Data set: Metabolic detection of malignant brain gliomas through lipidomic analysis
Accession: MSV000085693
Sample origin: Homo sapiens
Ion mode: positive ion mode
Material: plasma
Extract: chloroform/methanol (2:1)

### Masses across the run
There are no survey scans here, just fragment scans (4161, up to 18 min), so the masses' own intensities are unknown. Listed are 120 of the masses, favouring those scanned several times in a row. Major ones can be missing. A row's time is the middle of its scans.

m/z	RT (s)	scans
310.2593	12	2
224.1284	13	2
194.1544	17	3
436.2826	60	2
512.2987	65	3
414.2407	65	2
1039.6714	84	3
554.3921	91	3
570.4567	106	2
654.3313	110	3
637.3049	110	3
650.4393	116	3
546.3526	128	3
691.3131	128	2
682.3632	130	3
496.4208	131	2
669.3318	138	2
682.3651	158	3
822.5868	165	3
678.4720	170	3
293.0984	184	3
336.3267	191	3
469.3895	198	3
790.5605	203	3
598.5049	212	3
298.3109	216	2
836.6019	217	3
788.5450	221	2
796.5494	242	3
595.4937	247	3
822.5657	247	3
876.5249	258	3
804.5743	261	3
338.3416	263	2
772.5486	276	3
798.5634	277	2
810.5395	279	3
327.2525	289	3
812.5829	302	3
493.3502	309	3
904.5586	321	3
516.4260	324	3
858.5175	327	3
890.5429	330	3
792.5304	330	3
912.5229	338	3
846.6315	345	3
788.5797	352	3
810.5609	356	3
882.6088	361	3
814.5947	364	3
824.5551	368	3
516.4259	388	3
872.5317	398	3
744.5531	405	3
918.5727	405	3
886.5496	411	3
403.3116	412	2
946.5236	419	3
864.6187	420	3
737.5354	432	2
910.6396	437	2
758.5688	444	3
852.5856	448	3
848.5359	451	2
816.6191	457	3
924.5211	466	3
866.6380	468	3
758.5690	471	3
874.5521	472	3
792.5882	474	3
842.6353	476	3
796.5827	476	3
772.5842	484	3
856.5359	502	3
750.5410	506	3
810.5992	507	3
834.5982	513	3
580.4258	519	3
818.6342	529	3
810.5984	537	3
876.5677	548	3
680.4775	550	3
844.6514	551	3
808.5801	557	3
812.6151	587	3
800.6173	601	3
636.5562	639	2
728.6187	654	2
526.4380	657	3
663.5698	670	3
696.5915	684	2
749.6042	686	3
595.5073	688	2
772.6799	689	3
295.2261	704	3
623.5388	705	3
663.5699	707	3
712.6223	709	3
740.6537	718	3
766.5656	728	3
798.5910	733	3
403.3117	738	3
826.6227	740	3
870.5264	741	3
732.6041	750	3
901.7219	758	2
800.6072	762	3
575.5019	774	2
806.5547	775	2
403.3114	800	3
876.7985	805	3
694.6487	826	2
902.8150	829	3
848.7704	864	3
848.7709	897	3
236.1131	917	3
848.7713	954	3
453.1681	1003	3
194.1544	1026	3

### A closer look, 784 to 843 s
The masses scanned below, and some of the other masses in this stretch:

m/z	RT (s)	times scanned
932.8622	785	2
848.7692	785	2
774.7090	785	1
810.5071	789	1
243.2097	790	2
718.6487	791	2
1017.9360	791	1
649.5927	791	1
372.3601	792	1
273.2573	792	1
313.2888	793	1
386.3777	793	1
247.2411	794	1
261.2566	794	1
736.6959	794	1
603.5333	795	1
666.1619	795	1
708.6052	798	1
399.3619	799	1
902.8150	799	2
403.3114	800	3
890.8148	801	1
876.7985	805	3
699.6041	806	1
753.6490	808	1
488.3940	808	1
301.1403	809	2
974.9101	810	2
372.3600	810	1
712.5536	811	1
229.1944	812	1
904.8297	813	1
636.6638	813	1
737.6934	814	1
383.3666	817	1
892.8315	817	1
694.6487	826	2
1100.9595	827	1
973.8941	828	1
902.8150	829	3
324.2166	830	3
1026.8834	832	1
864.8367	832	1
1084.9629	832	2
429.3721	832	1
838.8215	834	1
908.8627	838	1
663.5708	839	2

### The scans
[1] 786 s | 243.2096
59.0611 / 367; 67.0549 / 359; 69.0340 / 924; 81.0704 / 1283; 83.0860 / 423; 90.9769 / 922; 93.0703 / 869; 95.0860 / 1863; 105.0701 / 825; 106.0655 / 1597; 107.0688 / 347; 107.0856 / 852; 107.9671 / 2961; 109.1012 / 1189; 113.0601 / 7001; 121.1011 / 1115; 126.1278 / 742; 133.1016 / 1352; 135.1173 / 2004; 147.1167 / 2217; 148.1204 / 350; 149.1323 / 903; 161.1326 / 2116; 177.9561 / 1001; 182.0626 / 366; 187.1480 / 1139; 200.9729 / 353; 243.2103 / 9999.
The ion is C18H27+.
Candidates, with the chance of each: CC12CC=C3C4=C(CCCC4)CCC3C1CCC2 as [M+H]+ (0.26) | CC12CCC3C4CCCC=C4CCC3C1CCC2O as [M+H-H2O]+ (0.07) | not listed (0.67)
Peaks: 67.0549: C5H7+ | 81.0704: C6H9+ | 83.0860: C6H11+ | 93.0703: C7H9+ | 95.0860: C7H11+ | 105.0701: C8H9+ | 107.0856: C8H11+ | 109.1012: C8H13+ | 121.1011: C9H13+ | 133.1016: C10H13+ | 135.1173: C10H15+ | 147.1167: C11H15+ loss of C7H12 | 149.1323: C11H17+ loss of C7H10 | 161.1326: C12H17+ loss of C6H10 | 187.1480: C14H19+ loss of C4H8 | 243.2103: C18H27+ (precursor)

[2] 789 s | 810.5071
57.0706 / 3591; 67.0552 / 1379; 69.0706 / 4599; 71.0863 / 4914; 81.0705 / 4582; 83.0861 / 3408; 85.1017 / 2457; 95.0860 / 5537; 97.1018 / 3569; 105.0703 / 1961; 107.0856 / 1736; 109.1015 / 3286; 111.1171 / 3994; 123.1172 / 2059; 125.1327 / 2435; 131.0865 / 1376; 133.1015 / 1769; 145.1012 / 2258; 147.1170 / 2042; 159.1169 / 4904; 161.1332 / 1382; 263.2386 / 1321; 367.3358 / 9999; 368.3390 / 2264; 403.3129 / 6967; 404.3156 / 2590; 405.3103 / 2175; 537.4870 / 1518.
By mass alone: 161.1332 C12H17+, 147.1170 C11H15+, 133.1015 C10H13+, 131.0865 C10H11+, 125.1327 C9H17+, 123.1172 C9H15+, 111.1171 C8H15+, 109.1015 C8H13+, 107.0856 C8H11+, 105.0703 C8H9+, 97.1018 C7H13+, 95.0860 C7H11+, 85.1017 C6H13+, 83.0861 C6H11+, 81.0705 C6H9+, 71.0863 C5H11+, 69.0706 C5H9+, 67.0552 C5H7+, 57.0706 C4H9+. No formula scored well. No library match.

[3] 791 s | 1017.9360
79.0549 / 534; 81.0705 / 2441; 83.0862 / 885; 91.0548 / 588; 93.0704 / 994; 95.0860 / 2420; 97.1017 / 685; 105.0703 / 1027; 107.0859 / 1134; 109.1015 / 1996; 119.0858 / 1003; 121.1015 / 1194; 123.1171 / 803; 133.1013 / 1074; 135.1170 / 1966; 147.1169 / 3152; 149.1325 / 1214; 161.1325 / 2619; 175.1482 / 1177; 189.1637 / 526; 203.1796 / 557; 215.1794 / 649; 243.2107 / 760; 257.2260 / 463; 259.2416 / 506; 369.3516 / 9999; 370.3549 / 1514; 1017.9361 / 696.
By mass alone: 147.1169 C11H15+, 135.1170 C10H15+, 133.1013 C10H13+, 123.1171 C9H15+, 121.1015 C9H13+, 119.0858 C9H11+, 109.1015 C8H13+, 107.0859 C8H11+, 105.0703 C8H9+, 97.1017 C7H13+, 95.0860 C7H11+, 93.0704 C7H9+, 91.0548 C7H7+, 83.0862 C6H11+, 81.0705 C6H9+, 79.0549 C6H7+. No formula scored well. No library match.

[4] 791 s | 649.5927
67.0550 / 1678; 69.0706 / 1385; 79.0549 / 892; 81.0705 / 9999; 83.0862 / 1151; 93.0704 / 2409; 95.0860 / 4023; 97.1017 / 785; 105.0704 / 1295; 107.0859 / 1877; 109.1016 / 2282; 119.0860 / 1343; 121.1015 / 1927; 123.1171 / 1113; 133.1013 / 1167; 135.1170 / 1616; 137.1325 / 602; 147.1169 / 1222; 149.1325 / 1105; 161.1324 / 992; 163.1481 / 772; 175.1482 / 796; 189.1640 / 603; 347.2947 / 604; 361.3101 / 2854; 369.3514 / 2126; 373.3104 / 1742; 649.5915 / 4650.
A weak lead: CE 18:2, C45H76O2, [M+H]+.
Peaks: 67.0550: C5H7+ | 69.0706: C5H9+ | 79.0549: C6H7+ | 81.0705: C6H9+ | 83.0862: C6H11+ | 93.0704: C7H9+ | 95.0860: C7H11+ | 97.1017: C7H13+ | 105.0704: C8H9+ | 107.0859: C8H11+ | 109.1016: C8H13+ | 119.0860: C9H11+ | 121.1015: C9H13+ | 123.1171: C9H15+ | 133.1013: C10H13+ | 135.1170: C10H15+ | 137.1325: C10H17+ | 147.1169: C11H15+ | 149.1325: C11H17+ | 161.1324: C12H17+ | 163.1481: C12H19+ | 175.1482: C13H19+ | 189.1640: C14H21+ | 347.2947: C23H39O2+ | 361.3101: C24H41O2+ | 369.3514: C27H45+ | 373.3104: C25H41O2+ | 649.5915: C45H77O2+ (precursor)

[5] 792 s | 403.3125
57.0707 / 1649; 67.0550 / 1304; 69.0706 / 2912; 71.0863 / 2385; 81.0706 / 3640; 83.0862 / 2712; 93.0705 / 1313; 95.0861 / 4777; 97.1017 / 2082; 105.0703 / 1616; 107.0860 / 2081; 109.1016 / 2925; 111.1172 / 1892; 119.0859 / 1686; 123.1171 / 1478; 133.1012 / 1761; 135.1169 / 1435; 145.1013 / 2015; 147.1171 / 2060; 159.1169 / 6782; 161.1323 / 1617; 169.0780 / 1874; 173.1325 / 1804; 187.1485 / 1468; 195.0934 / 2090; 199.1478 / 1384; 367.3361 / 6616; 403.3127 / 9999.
Precursor loses HCl to 367.3361. By mass alone: 147.1171 C11H15+, 145.1013 C11H13+, 135.1169 C10H15+, 133.1012 C10H13+, 123.1171 C9H15+, 119.0859 C9H11+, 111.1172 C8H15+, 109.1016 C8H13+, 107.0860 C8H11+, 105.0703 C8H9+, 97.1017 C7H13+, 95.0861 C7H11+, 93.0705 C7H9+, 83.0862 C6H11+, 81.0706 C6H9+, 71.0863 C5H11+, 69.0706 C5H9+, 67.0550 C5H7+, 57.0707 C4H9+. Tentative formulas, best first: C27H44Cl+, score 0.09. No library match.

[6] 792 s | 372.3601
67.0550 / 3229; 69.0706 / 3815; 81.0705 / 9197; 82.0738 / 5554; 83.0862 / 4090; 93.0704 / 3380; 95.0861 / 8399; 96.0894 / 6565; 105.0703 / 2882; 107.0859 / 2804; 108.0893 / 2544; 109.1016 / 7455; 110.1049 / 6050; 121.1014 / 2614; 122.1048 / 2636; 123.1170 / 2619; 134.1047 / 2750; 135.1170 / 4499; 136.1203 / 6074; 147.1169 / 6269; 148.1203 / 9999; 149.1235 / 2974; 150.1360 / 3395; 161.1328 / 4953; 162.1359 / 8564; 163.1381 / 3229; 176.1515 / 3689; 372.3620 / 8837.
By mass alone: 161.1328 C12H17+, 147.1169 C11H15+, 135.1170 C10H15+, 123.1170 C9H15+, 121.1014 C9H13+, 109.1016 C8H13+, 107.0859 C8H11+, 105.0703 C8H9+, 95.0861 C7H11+, 93.0704 C7H9+, 83.0862 C6H11+, 81.0705 C6H9+, 69.0706 C5H9+, 67.0550 C5H7+. No formula scored well. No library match.

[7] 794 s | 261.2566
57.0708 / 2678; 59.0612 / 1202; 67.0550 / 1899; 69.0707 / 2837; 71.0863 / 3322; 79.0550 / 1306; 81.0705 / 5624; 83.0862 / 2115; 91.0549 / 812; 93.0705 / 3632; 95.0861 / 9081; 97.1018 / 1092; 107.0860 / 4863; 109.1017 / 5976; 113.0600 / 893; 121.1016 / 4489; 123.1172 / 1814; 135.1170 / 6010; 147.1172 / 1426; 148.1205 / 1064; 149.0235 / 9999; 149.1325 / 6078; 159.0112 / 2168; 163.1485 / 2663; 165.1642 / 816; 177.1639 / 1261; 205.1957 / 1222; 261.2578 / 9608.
Tentative composition C19H33+.
Peaks: 57.0708: C4H9+ | 67.0550: C5H7+ | 69.0707: C5H9+ | 71.0863: C5H11+ | 79.0550: C6H7+ | 81.0705: C6H9+ | 83.0862: C6H11+ | 91.0549: C7H7+ | 93.0705: C7H9+ | 95.0861: C7H11+ | 97.1018: C7H13+ | 107.0860: C8H11+ | 109.1017: C8H13+ | 121.1016: C9H13+ | 123.1172: C9H15+ | 135.1170: C10H15+ | 147.1172: C11H15+ | 149.1325: C11H17+ | 163.1485: C12H19+ loss of C7H14 | 165.1642: C12H21+ loss of C7H12 | 177.1639: C13H21+ loss of C6H12 | 205.1957: C15H25+ loss of C4H8 | 261.2578: C19H33+ (precursor)

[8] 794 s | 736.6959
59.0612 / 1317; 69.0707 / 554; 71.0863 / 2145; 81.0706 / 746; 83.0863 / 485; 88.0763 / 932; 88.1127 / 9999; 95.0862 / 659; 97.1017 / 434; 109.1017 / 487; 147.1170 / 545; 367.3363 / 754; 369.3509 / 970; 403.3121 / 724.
Tentative composition C50H90NO2+.
Peaks: 69.0707: C5H9+ | 71.0863: C5H11+ | 81.0706: C6H9+ | 83.0863: C6H11+ | 95.0862: C7H11+ | 97.1017: C7H13+ | 109.1017: C8H13+ | 147.1170: C11H15+ | 367.3363: C27H43+ | 369.3509: C27H45+

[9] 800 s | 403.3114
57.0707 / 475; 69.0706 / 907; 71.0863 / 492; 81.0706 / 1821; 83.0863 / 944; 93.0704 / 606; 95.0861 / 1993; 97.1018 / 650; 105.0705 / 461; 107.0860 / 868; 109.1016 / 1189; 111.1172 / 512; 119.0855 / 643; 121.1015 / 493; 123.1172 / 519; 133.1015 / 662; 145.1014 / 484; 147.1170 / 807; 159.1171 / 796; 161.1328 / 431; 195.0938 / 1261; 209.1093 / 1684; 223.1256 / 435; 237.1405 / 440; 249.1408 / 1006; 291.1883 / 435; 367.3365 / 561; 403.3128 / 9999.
Precursor loses HCl to 367.3365. By mass alone: 161.1328 C12H17+, 159.1171 C12H15+, 147.1170 C11H15+, 145.1014 C11H13+, 133.1015 C10H13+, 123.1172 C9H15+, 121.1015 C9H13+, 119.0855 C9H11+, 111.1172 C8H15+, 109.1016 C8H13+, 107.0860 C8H11+, 105.0705 C8H9+, 97.1018 C7H13+, 95.0861 C7H11+, 93.0704 C7H9+, 83.0863 C6H11+, 81.0706 C6H9+, 71.0863 C5H11+, 69.0706 C5H9+, 57.0707 C4H9+. Tentative formulas, best first: C28H39N2+, score 0.22. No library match.

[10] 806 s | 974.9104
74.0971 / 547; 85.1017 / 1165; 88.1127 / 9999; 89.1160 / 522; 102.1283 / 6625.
By mass alone: 102.1283 C6H16N+, 88.1127 C5H14N+, 85.1017 C6H13+, 74.0971 C4H12N+. No formula scored well. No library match.

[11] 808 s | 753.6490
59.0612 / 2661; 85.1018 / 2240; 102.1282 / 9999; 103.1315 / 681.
By mass alone: 102.1282 C6H16N+, 85.1018 C6H13+, 59.0612 C2H7N2+. Tentative formulas, best first: C48H85N2O4+, score 0.11. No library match.

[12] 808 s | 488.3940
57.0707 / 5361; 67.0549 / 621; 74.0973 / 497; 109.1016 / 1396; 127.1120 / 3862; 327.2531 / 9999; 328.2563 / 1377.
Tentative composition C27H54NO6+.
Peaks: 57.0707: C4H9+ | 67.0549: C5H7+ | 109.1016: C8H13+ | 127.1120: C8H15O+ | 327.2531: C19H35O4+

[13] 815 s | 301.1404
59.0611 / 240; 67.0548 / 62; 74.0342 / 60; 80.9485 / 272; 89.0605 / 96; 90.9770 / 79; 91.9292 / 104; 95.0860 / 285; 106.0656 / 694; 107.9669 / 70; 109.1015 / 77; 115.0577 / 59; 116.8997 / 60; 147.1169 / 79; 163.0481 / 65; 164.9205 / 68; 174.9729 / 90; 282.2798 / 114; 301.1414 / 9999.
Tentative composition C16H22NaO4+. A better scan would help confirm this.

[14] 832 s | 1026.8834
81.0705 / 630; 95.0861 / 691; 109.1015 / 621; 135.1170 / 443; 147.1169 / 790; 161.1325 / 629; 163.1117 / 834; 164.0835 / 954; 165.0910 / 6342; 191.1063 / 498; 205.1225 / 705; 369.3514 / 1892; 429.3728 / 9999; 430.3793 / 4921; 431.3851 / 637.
By mass alone: 147.1169 C11H15+, 109.1015 C8H13+, 95.0861 C7H11+, 81.0705 C6H9+. No formula scored well. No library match.

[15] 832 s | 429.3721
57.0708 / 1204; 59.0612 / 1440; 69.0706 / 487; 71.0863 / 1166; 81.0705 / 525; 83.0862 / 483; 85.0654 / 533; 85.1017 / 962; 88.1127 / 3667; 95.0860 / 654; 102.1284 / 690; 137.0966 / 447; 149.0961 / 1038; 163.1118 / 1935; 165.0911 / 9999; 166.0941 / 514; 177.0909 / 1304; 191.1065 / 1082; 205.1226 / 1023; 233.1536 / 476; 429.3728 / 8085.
Tentative composition C29H49O2+. Likely class: Prenol lipids.
Peaks: 57.0708: C4H9+ | 69.0706: C5H9+ | 71.0863: C5H11+ | 81.0705: C6H9+ | 83.0862: C6H11+ | 85.0654: C5H9O+ | 85.1017: C6H13+ | 95.0860: C7H11+ | 137.0966: C9H13O+ | 149.0961: C10H13O+ | 163.1118: C11H15O+ | 165.0911: C10H13O2+ | 177.0909: C11H13O2+ | 191.1065: C12H15O2+ | 205.1226: C13H17O2+ | 233.1536: C15H21O2+ | 429.3728: C29H49O2+ (precursor)

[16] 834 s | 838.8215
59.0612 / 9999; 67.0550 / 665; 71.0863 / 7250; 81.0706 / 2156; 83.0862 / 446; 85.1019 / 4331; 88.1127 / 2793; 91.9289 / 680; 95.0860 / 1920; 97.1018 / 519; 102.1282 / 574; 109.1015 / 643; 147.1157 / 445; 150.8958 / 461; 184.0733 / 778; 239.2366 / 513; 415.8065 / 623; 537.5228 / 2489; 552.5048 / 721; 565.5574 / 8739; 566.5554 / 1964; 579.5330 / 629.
The ion is C53H108NO5+. Likely class: Glycerolipids.
Peaks: 67.0550: C5H7+ | 71.0863: C5H11+ | 81.0706: C6H9+ | 83.0862: C6H11+ | 85.1019: C6H13+ | 95.0860: C7H11+ | 97.1018: C7H13+ | 109.1015: C8H13+ | 239.2366: C16H31O+ | 537.5228: C35H69O3+ | 565.5574: C37H73O3+ | 566.5554: C36H72NO3+

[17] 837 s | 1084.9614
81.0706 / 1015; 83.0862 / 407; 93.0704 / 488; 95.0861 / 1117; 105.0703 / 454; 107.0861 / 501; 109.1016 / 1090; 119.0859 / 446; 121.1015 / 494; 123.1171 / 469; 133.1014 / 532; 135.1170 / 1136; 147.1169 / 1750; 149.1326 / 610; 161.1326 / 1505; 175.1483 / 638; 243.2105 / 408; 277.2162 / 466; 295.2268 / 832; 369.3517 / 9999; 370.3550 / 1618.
By mass alone: 161.1326 C12H17+, 149.1326 C11H17+, 147.1169 C11H15+, 135.1170 C10H15+, 133.1014 C10H13+, 109.1016 C8H13+, 107.0861 C8H11+, 95.0861 C7H11+, 81.0706 C6H9+. No formula scored well. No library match.

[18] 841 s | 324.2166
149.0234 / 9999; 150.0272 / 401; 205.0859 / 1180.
Tentatively 2-O-(3-methylbutyl) 1-O-pentyl benzene-1,2-dicarboxylate, CCCCCOC(=O)c1ccccc1C(=O)OCCC(C)C or a related isomer (C18H26O4, [M+NH4]+). Likely class: Benzene and substituted derivatives.
Peaks: 149.0234: C8H5O3+

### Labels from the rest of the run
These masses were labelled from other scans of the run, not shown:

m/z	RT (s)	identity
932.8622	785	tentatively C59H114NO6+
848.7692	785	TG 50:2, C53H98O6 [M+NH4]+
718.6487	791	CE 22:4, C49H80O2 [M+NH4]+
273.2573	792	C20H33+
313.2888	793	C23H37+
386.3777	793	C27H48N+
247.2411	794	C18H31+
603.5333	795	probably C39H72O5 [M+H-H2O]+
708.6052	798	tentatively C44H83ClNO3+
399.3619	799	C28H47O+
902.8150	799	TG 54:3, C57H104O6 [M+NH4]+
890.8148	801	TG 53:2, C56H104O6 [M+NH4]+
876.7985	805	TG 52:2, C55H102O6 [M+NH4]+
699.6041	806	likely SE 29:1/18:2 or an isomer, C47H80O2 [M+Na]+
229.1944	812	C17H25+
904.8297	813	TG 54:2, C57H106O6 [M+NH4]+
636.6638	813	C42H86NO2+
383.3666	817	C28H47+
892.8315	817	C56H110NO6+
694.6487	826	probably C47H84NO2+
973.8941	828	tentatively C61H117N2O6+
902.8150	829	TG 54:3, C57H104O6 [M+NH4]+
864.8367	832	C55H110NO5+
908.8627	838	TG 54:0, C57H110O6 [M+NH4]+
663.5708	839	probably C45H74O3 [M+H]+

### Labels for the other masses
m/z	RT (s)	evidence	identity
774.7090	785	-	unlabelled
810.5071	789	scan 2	unlabelled
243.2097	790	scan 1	C18H27+
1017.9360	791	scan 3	unlabelled
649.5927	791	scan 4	tentatively CE 18:2, C45H76O2 [M+H]+
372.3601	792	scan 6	unlabelled
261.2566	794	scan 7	tentatively C19H33+
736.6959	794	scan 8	tentatively C50H90NO2+
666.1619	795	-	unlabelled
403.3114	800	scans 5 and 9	unlabelled
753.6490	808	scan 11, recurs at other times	unlabelled (perhaps background, or a peak's tail)
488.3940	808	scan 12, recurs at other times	tentatively C27H54NO6+ (perhaps background, or a peak's tail)
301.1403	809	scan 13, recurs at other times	tentatively C16H22NaO4+ (perhaps background, or a peak's tail)
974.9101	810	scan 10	unlabelled
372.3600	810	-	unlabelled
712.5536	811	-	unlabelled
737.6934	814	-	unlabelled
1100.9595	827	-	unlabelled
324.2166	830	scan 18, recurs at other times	tentatively 2-O-(3-methylbutyl) 1-O-pentyl benzene-1,2-dicarboxylate or an isomer, C18H26O4 [M+NH4]+, usually a lab contaminant (perhaps background, or a peak's tail)
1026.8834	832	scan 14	unlabelled
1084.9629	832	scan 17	unlabelled
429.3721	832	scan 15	tentatively C29H49O2+
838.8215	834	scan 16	C53H108NO5+